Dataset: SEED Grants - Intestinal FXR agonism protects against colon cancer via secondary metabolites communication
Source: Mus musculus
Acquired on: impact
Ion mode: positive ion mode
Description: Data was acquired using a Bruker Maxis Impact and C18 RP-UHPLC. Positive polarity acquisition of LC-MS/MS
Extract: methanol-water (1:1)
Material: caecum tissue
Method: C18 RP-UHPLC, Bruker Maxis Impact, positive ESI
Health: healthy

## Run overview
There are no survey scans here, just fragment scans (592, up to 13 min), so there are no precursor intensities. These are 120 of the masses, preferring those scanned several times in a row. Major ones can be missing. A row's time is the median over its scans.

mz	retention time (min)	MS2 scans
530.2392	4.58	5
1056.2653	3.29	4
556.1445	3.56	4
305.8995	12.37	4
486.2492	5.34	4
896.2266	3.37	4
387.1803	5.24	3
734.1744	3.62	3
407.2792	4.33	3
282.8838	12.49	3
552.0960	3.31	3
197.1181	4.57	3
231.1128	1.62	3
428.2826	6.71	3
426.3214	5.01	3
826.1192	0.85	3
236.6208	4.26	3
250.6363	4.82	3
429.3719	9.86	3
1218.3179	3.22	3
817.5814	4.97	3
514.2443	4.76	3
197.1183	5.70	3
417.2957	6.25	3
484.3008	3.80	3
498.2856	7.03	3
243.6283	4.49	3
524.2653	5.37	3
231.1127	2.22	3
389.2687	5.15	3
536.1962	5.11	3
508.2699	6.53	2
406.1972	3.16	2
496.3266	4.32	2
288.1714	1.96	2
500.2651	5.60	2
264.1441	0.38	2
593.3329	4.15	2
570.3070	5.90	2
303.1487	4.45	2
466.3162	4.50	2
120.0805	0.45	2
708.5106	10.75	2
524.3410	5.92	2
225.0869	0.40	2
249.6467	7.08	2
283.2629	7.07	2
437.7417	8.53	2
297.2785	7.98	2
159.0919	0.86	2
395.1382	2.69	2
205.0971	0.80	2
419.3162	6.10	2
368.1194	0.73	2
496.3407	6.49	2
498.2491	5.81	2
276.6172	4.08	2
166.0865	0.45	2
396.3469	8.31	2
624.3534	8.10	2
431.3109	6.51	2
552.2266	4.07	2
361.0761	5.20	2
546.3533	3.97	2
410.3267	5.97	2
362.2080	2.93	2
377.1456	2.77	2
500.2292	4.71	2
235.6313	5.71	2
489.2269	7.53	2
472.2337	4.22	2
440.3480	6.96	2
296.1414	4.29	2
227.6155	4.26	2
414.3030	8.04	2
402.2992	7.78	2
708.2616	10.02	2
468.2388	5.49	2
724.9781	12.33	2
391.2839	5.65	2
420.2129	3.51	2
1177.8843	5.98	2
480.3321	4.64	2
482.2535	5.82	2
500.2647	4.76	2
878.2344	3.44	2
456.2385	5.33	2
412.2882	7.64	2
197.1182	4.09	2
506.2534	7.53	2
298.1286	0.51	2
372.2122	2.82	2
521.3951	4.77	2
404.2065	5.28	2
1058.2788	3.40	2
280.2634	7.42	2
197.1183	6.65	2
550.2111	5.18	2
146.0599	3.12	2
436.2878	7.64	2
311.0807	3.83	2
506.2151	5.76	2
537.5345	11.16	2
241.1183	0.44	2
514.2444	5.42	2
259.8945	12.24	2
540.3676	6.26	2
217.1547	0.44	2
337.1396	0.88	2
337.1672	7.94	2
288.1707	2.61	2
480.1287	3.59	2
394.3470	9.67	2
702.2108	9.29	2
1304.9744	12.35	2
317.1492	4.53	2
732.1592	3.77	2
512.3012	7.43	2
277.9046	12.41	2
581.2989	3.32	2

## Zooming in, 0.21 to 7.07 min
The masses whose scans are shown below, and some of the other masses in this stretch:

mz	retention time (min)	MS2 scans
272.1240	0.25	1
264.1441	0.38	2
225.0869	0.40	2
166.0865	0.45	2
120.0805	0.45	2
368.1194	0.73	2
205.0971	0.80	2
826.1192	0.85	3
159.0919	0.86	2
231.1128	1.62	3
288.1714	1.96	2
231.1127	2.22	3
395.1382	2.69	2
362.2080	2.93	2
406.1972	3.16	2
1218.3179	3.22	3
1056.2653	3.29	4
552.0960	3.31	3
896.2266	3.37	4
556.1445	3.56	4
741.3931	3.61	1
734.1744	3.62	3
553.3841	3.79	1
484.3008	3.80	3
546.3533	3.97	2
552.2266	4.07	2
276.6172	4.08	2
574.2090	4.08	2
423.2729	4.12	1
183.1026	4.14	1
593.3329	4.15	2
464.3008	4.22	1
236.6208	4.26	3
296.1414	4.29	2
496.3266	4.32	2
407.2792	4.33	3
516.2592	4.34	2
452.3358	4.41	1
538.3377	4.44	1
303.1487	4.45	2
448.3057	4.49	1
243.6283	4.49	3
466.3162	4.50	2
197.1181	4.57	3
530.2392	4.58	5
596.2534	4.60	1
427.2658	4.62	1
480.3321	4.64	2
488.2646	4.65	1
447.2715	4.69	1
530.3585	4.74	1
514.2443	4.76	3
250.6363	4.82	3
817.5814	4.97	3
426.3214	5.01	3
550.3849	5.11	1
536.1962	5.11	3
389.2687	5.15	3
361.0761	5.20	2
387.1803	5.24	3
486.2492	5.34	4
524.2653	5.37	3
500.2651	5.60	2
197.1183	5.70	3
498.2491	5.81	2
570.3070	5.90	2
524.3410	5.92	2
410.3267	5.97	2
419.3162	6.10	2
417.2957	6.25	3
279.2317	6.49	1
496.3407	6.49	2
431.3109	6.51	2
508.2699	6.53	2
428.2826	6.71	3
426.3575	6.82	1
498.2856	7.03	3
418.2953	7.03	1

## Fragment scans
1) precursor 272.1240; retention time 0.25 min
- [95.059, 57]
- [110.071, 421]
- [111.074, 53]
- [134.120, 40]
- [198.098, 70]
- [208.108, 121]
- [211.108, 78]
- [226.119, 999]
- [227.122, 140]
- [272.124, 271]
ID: C11H18N3O5+; most likely C11H17N3O5 as [M+H]+. No structure assigned.
Chance of each structure for C11H17N3O5 [M+H]+:
NC(Cc1cn(C2CC(O)C(CO)O2)cn1)C(=O)O (in silico) 0.12
not listed 0.88
Peak formulas, by exact mass:
272.124 = precursor
226.119 = C10H16N3O3+ loss of CH2O2
211.108 = C10H15N2O3+ loss of CH3NO2
208.108 = C10H14N3O2+ loss of CH2O2 + H2O
110.071 = C5H8N3+
95.059 = C5H7N2+

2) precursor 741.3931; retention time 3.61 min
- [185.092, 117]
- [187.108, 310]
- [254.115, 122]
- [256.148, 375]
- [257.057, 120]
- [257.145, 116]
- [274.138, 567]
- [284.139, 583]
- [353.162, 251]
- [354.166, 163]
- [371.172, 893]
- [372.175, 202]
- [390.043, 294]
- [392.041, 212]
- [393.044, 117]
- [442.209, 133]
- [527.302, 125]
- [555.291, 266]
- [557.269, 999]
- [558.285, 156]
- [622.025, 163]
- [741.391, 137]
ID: C36H53N8O9+; most likely C36H52N8O9 as [M+H]+. No structure assigned. Class: Polypeptides.
Peak formulas, by exact mass:
741.391 = precursor
557.269 = C22H37N8O9+
555.291 = C28H39N6O6+
527.302 = C32H39N4O3+
390.043 = C13H8N7O8+
284.139 = C16H18N3O2+
274.138 = C9H18N6O4+•
257.145 = C7H21N4O6+
254.115 = C12H12N7+
187.108 = C8H15N2O3+
185.092 = C8H13N2O3+

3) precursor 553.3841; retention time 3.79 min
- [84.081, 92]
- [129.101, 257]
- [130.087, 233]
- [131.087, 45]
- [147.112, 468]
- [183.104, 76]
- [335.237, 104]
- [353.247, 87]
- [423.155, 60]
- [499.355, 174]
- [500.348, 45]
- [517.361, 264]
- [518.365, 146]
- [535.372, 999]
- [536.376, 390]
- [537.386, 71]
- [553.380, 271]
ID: C30H53N2O7+; most likely C30H52N2O7 as [M+H]+. No structure assigned. Class: Steroids and steroid derivatives.
Chance of each structure for C30H52N2O7 [M+H]+:
CC(CCC(=O)NC(CCCCN)C(=O)O)C1CCC2C3C(O)C(O)C4CC(O)CCC4(C)C3CC(O)C12C (in silico) 0.18
not listed 0.82
Peak formulas, by exact mass:
553.380 = precursor
535.372 = C30H51N2O6+ loss of H2O
517.361 = C30H49N2O5+ loss of 2 H2O
147.112 = C6H15N2O2+
130.087 = C6H12NO2+
129.101 = C6H13N2O+
84.081 = C5H10N+

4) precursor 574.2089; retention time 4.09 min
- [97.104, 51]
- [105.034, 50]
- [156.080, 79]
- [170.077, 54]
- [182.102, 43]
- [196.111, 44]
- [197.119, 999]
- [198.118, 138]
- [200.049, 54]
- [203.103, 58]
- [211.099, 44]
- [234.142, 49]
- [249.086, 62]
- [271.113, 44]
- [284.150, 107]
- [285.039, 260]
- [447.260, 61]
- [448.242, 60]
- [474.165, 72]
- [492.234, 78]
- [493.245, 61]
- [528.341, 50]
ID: Tentative composition C23H37NNaO14+. This ion alone may not settle the call.

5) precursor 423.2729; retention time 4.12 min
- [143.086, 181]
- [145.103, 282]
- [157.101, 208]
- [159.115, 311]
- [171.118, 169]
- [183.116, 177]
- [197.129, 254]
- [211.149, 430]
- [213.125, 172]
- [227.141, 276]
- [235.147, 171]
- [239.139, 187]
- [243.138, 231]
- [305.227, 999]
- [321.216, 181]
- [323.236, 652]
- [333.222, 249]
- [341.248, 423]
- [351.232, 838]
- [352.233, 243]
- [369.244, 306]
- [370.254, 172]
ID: C24H39O6+; most likely C24H38O6 as [M+H]+. No structure assigned.

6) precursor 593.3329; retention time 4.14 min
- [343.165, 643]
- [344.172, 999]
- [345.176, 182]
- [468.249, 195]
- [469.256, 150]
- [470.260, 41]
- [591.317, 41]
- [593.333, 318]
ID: C33H45N4O6+; most likely C33H44N4O6 as [M+H]+. No structure assigned.
Chance of each structure for C33H44N4O6 [M+H]+:
CCC1=C(C)C(Cc2[nH]c(C=C3N=C(CC4NC(=O)C(C)C4CC)C(C)=C3CCC(=O)O)c(CCC(=O)O)c2C)NC1=O (in silico) 0.16
not listed 0.84
Peak formulas, by exact mass:
593.333 = precursor
469.256 = C26H35N3O5+•
468.249 = C26H34N3O5+
344.172 = C19H24N2O4+•
343.165 = C19H23N2O4+

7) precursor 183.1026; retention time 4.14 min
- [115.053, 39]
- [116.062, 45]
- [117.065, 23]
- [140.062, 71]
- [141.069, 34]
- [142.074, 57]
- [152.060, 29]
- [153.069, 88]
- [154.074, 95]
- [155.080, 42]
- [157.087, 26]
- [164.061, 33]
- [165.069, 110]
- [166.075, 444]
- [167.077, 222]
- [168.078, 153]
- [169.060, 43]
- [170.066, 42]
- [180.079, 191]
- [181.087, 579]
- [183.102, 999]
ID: Precursor loses NH3 to 166.075. Formula: undetermined. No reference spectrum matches.

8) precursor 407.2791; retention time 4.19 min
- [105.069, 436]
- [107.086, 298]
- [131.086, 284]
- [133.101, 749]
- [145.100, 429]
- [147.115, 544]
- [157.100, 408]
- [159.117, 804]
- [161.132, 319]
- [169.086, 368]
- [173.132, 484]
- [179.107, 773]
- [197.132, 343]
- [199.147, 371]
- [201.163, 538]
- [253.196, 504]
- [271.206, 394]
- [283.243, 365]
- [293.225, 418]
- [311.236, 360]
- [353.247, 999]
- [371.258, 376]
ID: Level 3: related to the [M+H-H2O]+ ion of 3a,4b,7a-trihydroxy-5b-cholanoic acid, CC(CCC(=O)O)C1CCC2C3C(O)CC4C(O)C(O)CCC4(C)C3CCC12C, with +O (+15.9949 Da). Ion formula C24H39O5+. The scaffold is a hypothesis.
Peak formulas, by exact mass:
371.258 = C24H35O3+ loss of 2 H2O
353.247 = C24H33O2+ loss of 3 H2O
201.163 = C15H21+
199.147 = C15H19+
197.132 = C15H17+
179.107 = C11H15O2+
173.132 = C13H17+
161.132 = C12H17+
159.117 = C12H15+
157.100 = C12H13+
145.100 = C11H13+
133.101 = C10H13+
131.086 = C10H11+
107.086 = C8H11+
105.069 = C8H9+

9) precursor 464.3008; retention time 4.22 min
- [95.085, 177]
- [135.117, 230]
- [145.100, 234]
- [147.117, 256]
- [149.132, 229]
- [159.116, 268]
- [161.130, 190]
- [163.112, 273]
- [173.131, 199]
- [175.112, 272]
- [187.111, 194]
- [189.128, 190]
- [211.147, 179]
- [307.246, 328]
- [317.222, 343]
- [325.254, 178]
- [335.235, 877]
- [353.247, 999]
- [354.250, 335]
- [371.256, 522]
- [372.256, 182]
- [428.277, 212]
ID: C26H42NO6+; most likely C26H41NO6 as [M+H]+. No structure assigned.

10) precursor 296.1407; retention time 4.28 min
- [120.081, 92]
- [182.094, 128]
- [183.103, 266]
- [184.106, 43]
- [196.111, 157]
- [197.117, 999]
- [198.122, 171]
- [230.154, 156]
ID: Fragments with one fitting formula: 120.081 C8H10N+. Candidate ion formulas, none certain: C15H23NO3P+ 0.11. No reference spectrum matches.

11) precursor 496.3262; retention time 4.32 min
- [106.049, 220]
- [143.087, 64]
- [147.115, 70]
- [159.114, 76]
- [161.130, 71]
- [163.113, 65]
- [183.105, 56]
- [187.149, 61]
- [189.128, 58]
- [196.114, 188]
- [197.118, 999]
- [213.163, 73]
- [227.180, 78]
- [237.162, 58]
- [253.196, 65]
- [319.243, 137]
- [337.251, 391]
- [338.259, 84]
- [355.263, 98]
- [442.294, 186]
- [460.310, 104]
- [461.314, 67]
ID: C27H46NO7+; most likely C27H45NO7 as [M+H]+. No structure assigned.

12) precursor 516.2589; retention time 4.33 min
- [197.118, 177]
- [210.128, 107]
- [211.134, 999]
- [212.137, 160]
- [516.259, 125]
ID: Tentative composition C28H38NO8+. A better scan would help confirm this.

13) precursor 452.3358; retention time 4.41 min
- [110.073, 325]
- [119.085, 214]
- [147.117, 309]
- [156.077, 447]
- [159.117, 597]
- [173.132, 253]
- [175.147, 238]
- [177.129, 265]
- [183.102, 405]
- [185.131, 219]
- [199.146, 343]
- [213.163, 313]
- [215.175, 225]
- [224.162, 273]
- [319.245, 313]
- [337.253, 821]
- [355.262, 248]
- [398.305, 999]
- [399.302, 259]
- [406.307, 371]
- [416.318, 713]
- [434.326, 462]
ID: C26H46NO5+; most likely C26H45NO5 as [M+H]+. No structure assigned.

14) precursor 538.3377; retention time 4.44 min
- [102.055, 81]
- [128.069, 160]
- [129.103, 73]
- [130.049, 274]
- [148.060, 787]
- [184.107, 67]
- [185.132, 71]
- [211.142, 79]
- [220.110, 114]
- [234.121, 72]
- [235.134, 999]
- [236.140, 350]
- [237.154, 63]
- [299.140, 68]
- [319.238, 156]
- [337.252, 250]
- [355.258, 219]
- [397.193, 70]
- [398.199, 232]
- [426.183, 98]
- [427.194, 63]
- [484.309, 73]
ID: C29H48NO8+; most likely C29H47NO8 as [M+H]+. No structure assigned.

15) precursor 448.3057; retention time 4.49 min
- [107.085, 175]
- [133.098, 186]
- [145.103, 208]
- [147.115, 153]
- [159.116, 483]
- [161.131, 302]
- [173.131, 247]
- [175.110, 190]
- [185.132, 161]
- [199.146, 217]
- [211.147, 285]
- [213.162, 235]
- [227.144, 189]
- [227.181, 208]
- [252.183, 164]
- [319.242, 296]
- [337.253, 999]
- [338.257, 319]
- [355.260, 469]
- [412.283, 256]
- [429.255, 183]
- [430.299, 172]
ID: Composition C26H42NO5+; not identified further. A better scan would help confirm this.

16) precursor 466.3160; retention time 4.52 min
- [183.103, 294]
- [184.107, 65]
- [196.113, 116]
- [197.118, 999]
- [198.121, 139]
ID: Composition C26H44NO6+; not identified further. A better scan would help confirm this.

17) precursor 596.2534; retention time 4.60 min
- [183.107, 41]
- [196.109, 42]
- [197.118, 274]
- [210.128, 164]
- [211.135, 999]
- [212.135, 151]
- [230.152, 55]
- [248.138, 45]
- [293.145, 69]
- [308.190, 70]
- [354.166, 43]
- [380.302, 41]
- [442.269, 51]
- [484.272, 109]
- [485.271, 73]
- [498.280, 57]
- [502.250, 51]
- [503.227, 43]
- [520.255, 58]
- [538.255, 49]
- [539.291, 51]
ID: C26H46NO10S2+; most likely C26H45NO10S2 as [M+H]+. No structure assigned. A better scan would help confirm this.
Chance of each structure for C26H45NO10S2 [M+H]+:
3-Sulfocholyltaurine, CC(CCC(=O)NCCS(=O)(=O)O)C1CCC2C3C(O)CC4CC(OS(=O)(=O)O)CCC4(C)C3CC(O)C12C 0.15
CC(CCC(=O)NCCS(=O)(=O)O)C1CCC2C3C(OS(=O)(=O)O)CC4CC(O)CCC4(C)C3CC(O)C12C 0.07
not listed 0.78
Peak formulas, by exact mass:
520.255 = C24H42NO9S+ loss of C2H4OS
484.272 = C25H42NO6S+
211.135 = C15H17N+•
210.128 = C15H16N+

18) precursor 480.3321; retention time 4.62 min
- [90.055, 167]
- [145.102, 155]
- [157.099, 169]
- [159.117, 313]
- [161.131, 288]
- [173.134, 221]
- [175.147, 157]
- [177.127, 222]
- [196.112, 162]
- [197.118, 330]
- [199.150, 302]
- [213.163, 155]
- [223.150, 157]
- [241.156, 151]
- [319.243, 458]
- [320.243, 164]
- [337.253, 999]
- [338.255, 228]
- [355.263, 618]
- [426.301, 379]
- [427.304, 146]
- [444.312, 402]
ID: C27H46NO6+; most likely C27H45NO6 as [M+H]+. No structure assigned. Class: Steroids and steroid derivatives.
Peak formulas, by exact mass:
444.312 = C27H42NO4+ loss of 2 H2O
355.263 = C24H35O2+
337.253 = C24H33O+
320.243 = C16H34NO5+
213.163 = C16H21+
197.118 = C11H17O3+
196.112 = C14H14N+
177.127 = C12H17O+
175.147 = C13H19+
161.131 = C12H17+
159.117 = C12H15+
145.102 = C11H13+
90.055 = C3H8NO2+

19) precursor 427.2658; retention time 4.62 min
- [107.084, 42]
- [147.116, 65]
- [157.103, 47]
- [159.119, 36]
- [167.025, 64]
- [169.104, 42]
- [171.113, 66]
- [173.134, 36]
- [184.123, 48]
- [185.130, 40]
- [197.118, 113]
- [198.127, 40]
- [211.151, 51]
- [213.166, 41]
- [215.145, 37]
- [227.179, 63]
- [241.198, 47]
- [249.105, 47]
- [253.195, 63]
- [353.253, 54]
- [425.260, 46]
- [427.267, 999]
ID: Fragments with one fitting formula: 171.113 C8H15N2O2+, 147.116 C11H15+. Formula: undetermined. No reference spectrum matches.

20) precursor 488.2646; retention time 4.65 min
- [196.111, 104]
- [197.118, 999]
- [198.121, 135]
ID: Tentative composition C27H38NO7+. A better scan would help confirm this.

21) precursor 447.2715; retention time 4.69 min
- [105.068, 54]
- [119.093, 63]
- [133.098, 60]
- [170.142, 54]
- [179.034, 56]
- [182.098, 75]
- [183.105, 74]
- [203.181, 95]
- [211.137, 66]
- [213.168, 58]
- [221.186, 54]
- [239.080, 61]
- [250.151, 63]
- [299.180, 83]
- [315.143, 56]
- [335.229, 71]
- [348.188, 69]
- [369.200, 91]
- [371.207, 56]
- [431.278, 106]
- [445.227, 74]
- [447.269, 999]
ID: Tentative composition C24H40NaO6+. A better scan would help confirm this.

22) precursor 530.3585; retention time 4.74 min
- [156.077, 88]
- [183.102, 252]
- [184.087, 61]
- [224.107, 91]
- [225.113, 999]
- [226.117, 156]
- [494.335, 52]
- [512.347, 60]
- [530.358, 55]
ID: Composition C30H48N3O5+; not identified further.

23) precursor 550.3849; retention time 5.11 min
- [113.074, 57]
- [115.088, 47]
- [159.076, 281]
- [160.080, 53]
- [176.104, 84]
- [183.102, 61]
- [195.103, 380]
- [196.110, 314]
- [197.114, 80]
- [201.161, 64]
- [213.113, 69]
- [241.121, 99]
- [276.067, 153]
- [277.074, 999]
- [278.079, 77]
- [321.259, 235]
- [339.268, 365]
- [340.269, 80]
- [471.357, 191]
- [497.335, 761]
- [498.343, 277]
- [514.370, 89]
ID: Composition C30H52N3O6+; not identified further.

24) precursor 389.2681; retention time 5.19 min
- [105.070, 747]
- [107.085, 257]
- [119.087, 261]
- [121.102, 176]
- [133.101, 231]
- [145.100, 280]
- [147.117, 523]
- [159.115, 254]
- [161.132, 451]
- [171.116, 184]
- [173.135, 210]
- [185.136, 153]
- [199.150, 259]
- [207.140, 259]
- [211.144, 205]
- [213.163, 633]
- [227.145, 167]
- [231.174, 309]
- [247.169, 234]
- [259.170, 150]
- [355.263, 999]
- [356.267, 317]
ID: Composition C24H37O4+; not identified further.

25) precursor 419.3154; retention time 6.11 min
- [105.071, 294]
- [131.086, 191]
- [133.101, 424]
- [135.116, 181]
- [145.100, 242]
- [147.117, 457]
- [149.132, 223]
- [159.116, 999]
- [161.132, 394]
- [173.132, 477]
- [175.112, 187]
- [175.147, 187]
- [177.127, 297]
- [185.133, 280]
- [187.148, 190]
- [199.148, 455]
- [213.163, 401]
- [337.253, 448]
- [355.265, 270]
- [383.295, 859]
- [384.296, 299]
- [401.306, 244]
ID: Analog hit: Muricholic acid | CC(CCC(=O)O)C1CCC2C3C(O)C(O)C4CC(O)CCC4(C)C3CCC12C | [M+H-H2O]+ | delta +28.0313 | +C2H4. That gives C26H43O4+. Treat the relationship as a lead only.
Peak formulas, by exact mass:
383.295 = C26H39O2+ loss of 2 H2O
337.253 = C24H33O+
213.163 = C16H21+
199.148 = C15H19+
187.148 = C14H19+
185.133 = C14H17+
177.127 = C12H17O+
175.147 = C13H19+
175.112 = C12H15O+
173.132 = C13H17+
161.132 = C12H17+
159.116 = C12H15+
149.132 = C11H17+
147.117 = C11H15+
145.100 = C11H13+
135.116 = C10H15+
133.101 = C10H13+

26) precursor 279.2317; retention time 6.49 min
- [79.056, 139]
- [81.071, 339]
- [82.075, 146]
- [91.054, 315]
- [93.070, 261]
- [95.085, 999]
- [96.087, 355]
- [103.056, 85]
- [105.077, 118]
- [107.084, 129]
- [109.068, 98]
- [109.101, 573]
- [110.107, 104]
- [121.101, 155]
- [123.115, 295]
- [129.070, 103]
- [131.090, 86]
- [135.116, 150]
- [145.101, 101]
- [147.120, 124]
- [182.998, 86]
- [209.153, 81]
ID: Composition C18H31O2+; not identified further.
Peak formulas, by exact mass:
209.153 = C13H21O2+ loss of C5H10
145.101 = C11H13+
135.116 = C10H15+
129.070 = C10H9+
121.101 = C9H13+
109.101 = C8H13+
95.085 = C7H11+
93.070 = C7H9+
91.054 = C7H7+

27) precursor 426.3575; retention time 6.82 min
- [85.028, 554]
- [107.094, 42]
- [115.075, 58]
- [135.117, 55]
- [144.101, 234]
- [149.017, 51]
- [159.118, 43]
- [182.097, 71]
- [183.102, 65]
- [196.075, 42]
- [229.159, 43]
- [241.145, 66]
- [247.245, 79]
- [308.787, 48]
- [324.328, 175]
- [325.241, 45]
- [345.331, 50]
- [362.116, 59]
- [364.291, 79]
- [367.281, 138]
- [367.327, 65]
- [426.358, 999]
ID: Composition C25H48NO4+; not identified further.
Peak formulas, by exact mass:
426.358 = precursor
229.159 = C16H21O+
144.101 = C7H14NO2+
135.117 = C10H15+
115.075 = C6H11O2+
85.028 = C4H5O2+

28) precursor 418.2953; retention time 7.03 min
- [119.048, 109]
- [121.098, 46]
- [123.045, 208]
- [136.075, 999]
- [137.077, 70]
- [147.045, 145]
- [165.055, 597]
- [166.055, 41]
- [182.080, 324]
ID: Lipid FA 16:1 amide of tyrosine (C25H39NO4, [M+H]+), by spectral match.
Peak formulas, by exact mass:
182.080 = C9H12NO3+
165.055 = C9H9O3+
136.075 = C8H10NO+
123.045 = C7H7O2+

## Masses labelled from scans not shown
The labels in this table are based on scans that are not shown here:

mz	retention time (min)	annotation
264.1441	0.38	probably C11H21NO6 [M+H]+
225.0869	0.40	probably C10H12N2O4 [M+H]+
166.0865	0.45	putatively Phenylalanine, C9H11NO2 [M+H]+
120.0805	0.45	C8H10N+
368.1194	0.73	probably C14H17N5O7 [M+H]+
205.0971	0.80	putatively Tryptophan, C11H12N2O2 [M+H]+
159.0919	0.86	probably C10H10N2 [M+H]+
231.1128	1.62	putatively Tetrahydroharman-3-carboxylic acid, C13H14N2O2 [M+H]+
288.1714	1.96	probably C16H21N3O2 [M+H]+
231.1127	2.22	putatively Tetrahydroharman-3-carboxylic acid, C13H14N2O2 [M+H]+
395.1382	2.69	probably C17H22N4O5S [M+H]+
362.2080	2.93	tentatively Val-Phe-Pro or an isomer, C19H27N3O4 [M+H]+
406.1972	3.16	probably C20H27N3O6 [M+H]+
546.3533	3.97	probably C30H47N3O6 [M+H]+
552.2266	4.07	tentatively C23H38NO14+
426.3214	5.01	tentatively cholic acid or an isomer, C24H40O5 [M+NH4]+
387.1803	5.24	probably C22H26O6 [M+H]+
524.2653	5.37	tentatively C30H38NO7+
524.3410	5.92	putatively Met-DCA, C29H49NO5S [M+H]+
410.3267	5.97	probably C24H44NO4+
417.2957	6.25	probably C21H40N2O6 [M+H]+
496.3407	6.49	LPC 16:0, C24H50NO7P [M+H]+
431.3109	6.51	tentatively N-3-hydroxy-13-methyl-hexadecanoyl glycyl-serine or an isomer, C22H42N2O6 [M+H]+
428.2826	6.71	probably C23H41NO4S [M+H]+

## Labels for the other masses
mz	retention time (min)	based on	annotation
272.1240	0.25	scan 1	probably C11H17N3O5 [M+H]+
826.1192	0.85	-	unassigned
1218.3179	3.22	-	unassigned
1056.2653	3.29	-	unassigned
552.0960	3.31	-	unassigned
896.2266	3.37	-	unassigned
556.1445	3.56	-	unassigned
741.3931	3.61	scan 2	probably C36H52N8O9 [M+H]+
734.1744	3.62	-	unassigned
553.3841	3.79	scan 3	probably C30H52N2O7 [M+H]+
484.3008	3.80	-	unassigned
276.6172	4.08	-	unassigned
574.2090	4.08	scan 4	tentatively C23H37NNaO14+
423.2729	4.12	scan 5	probably C24H38O6 [M+H]+
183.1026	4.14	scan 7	unassigned
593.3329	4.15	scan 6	probably C33H44N4O6 [M+H]+
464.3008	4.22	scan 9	probably C26H41NO6 [M+H]+
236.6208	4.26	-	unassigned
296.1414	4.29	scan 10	unassigned
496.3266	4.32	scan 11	probably C27H45NO7 [M+H]+
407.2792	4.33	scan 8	C24H39O5+
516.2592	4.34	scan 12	tentatively C28H38NO8+
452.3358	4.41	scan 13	probably C26H45NO5 [M+H]+
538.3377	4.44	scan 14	probably C29H47NO8 [M+H]+
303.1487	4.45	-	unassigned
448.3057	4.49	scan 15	probably C26H42NO5+
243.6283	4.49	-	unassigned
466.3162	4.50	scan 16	probably C26H44NO6+
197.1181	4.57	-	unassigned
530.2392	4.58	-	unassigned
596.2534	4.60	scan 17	probably C26H45NO10S2 [M+H]+
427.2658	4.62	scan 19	unassigned
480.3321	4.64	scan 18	probably C27H45NO6 [M+H]+
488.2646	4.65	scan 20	tentatively C27H38NO7+
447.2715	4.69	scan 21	tentatively C24H40NaO6+
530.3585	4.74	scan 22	probably C30H48N3O5+
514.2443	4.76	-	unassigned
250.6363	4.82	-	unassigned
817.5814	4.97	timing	probably [2M+H]+ of the molecule that gives 426.3214 (tentatively cholic acid or an isomer)
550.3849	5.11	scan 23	probably C30H52N3O6+
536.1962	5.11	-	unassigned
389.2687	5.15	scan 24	probably C24H37O4+
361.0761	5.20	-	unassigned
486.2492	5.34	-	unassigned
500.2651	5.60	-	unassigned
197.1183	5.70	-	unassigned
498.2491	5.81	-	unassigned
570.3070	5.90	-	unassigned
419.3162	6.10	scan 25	C26H43O4+
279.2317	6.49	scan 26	C18H31O2+
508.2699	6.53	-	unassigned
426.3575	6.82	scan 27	C25H48NO4+
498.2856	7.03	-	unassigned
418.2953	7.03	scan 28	putatively FA 16:1 amide of tyrosine, C25H39NO4 [M+H]+

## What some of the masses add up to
- At 5.01 min, 2 masses probably come from one molecule, tentatively cholic acid or an isomer (C24H40O5): 426.3214 [M+NH4]+ and 817.5814 [2M+H]+.